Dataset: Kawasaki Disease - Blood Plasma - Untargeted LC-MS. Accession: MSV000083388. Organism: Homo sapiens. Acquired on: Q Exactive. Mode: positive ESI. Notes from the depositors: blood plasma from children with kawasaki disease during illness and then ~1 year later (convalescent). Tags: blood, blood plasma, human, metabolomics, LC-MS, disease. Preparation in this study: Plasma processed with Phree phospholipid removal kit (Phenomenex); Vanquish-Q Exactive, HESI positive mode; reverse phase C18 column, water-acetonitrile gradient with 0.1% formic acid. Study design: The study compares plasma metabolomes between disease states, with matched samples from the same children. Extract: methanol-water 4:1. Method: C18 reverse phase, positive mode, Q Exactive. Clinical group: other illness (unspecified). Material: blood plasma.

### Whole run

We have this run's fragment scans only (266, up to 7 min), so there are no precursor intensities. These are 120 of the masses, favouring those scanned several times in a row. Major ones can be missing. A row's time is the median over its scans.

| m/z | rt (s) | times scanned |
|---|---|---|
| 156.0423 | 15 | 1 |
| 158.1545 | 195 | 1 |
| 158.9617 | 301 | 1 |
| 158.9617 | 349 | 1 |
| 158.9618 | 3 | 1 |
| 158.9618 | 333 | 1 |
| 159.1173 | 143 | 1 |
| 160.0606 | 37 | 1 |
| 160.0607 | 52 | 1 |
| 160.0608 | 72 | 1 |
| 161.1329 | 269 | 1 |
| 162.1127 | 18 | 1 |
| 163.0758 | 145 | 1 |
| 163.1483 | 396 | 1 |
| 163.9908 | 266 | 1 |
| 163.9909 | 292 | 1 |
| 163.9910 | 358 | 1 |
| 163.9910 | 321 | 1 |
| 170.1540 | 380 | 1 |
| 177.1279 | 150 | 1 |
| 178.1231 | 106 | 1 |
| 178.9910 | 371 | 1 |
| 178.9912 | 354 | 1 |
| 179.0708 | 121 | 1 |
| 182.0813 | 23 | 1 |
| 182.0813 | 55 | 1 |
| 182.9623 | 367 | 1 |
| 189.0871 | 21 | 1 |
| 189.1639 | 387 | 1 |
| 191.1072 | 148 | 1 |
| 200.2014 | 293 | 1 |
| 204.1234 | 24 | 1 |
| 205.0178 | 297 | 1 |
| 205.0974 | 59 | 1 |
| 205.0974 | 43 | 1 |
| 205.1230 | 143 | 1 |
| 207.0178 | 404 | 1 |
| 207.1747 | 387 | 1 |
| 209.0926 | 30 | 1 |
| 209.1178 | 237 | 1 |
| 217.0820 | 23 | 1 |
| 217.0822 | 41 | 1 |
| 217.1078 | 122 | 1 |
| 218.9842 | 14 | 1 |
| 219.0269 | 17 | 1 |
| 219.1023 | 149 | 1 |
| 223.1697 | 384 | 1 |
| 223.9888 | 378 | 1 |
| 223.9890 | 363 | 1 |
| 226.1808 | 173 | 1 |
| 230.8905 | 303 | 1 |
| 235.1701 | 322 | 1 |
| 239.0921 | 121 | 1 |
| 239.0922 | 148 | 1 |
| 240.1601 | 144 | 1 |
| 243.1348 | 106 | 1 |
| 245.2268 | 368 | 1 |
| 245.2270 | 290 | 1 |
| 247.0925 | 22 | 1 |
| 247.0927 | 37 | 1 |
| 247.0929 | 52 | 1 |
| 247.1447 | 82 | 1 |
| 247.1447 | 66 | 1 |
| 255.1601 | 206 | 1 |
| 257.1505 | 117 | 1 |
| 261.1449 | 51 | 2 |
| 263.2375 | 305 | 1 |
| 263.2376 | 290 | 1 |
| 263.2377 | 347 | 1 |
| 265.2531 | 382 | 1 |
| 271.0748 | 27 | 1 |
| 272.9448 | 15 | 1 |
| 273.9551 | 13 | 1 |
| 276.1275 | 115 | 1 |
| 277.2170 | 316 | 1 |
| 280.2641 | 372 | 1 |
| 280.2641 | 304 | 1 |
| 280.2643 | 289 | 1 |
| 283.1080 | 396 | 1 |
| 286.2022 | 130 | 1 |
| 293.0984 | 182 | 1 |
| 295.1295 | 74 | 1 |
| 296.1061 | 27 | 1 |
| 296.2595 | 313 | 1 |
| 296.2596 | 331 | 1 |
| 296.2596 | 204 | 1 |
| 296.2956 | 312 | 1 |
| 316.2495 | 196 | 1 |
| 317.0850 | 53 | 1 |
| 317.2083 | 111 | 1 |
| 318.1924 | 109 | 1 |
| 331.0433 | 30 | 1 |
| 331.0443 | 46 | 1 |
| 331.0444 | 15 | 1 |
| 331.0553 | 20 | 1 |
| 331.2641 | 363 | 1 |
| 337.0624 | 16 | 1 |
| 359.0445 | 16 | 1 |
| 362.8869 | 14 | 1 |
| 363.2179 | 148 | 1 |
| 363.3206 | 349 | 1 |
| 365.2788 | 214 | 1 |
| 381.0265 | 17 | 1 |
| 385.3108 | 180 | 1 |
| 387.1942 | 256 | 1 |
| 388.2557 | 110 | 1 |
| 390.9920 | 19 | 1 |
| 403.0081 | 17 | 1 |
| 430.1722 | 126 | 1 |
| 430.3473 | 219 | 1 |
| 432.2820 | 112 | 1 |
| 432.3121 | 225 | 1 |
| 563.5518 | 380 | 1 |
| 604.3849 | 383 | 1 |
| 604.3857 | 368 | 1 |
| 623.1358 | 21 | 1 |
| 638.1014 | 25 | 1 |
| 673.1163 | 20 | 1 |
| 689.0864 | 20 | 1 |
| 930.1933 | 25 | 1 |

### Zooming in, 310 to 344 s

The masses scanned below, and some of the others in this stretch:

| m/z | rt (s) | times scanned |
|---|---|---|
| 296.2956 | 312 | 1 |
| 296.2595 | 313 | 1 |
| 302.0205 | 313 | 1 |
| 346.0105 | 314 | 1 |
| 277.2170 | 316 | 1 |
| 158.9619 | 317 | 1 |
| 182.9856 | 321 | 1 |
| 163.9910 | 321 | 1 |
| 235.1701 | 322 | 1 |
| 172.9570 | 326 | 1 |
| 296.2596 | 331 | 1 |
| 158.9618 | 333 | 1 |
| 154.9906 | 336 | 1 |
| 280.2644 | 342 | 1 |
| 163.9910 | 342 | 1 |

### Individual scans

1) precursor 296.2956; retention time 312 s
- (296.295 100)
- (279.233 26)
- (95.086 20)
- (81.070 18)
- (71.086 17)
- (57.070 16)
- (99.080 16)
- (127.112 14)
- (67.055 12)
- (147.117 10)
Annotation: Tentative composition C19H38NO+. This spectrum alone may not be enough to confirm it.
Peak assignments:
57.070: C4H9+
67.055: C5H7+
71.086: C5H11+
81.070: C6H9+
95.086: C7H11+
99.080: C6H11O+ loss of C13H27N
127.112: C8H15O+ loss of C11H23N
147.117: C11H15+
296.295: C19H38NO+ (precursor)

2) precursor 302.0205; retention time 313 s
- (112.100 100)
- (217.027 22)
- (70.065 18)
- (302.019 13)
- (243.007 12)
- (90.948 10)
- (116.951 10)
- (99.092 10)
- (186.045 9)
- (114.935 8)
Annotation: By mass alone: 99.092 C5H11N2+, 70.065 C4H8N+.

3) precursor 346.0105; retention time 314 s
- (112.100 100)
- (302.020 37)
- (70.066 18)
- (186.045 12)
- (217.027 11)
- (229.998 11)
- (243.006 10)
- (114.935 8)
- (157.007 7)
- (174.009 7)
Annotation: Precursor loses CO2 to 302.020. By mass alone: 70.066 C4H8N+.

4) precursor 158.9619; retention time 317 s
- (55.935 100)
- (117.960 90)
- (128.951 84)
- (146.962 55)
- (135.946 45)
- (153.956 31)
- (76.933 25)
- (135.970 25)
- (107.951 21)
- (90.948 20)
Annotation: Reads as salt cluster ion.

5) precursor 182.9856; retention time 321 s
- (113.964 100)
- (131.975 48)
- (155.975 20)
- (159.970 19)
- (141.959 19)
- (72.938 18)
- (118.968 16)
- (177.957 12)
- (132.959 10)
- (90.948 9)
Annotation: Reads as inorganic or metal-containing ion.

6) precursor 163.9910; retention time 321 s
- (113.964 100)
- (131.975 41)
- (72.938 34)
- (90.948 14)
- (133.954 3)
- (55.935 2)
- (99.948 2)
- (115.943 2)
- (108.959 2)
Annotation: Reads as inorganic or metal-containing ion.

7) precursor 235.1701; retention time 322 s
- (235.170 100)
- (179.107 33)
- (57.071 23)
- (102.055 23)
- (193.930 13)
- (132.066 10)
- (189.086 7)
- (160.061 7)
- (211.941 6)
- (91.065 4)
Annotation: Ion C15H23O2+, likely [M+H]+ of C15H22O2; structure open.

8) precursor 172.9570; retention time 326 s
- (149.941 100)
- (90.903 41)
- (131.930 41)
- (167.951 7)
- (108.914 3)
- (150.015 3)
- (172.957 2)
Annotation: Reads as inorganic or metal-containing ion.

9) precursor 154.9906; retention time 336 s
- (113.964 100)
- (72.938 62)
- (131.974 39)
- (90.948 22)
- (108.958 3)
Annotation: Reads as inorganic or metal-containing ion.

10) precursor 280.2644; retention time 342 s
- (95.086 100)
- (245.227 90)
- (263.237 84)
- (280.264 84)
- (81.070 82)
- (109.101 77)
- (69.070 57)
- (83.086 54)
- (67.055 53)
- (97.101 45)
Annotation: A weak lead: FA 18:2 amide, C18H33NO, [M+H]+.
Peak assignments:
67.055: C5H7+
69.070: C5H9+
81.070: C6H9+ loss of C12H25NO
83.086: C6H11+ loss of C12H23NO
95.086: C7H11+ loss of C11H23NO
97.101: C7H13+ loss of C11H21NO
109.101: C8H13+ loss of C10H21NO
245.227: C18H29+ loss of H2O + NH3
263.237: C18H31O+ loss of NH3
280.264: C18H34NO+ (precursor)

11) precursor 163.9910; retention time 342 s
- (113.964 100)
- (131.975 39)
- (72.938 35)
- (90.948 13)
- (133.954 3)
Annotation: Reads as inorganic or metal-containing ion.

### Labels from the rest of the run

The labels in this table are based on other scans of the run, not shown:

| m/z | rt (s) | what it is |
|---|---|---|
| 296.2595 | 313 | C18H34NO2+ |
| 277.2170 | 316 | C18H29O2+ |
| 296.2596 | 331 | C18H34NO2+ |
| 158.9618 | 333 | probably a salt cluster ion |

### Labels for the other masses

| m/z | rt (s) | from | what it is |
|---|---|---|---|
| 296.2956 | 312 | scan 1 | tentatively C19H38NO+ |
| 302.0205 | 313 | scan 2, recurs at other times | not assigned (perhaps background, or a peak's tail) |
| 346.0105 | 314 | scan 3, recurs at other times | not assigned (perhaps background, or a peak's tail) |
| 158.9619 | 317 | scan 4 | probably a salt cluster ion |
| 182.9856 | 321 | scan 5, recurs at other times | probably an inorganic or metal-containing ion (perhaps background, or a peak's tail) |
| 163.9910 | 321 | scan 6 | probably an inorganic or metal-containing ion |
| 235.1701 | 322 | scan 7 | probably C15H22O2 [M+H]+ |
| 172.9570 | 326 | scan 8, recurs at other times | probably an inorganic or metal-containing ion (perhaps background, or a peak's tail) |
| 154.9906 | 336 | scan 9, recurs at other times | probably an inorganic or metal-containing ion (perhaps background, or a peak's tail) |
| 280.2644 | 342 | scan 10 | tentatively FA 18:2 amide, C18H33NO [M+H]+ |
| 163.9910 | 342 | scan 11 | probably an inorganic or metal-containing ion |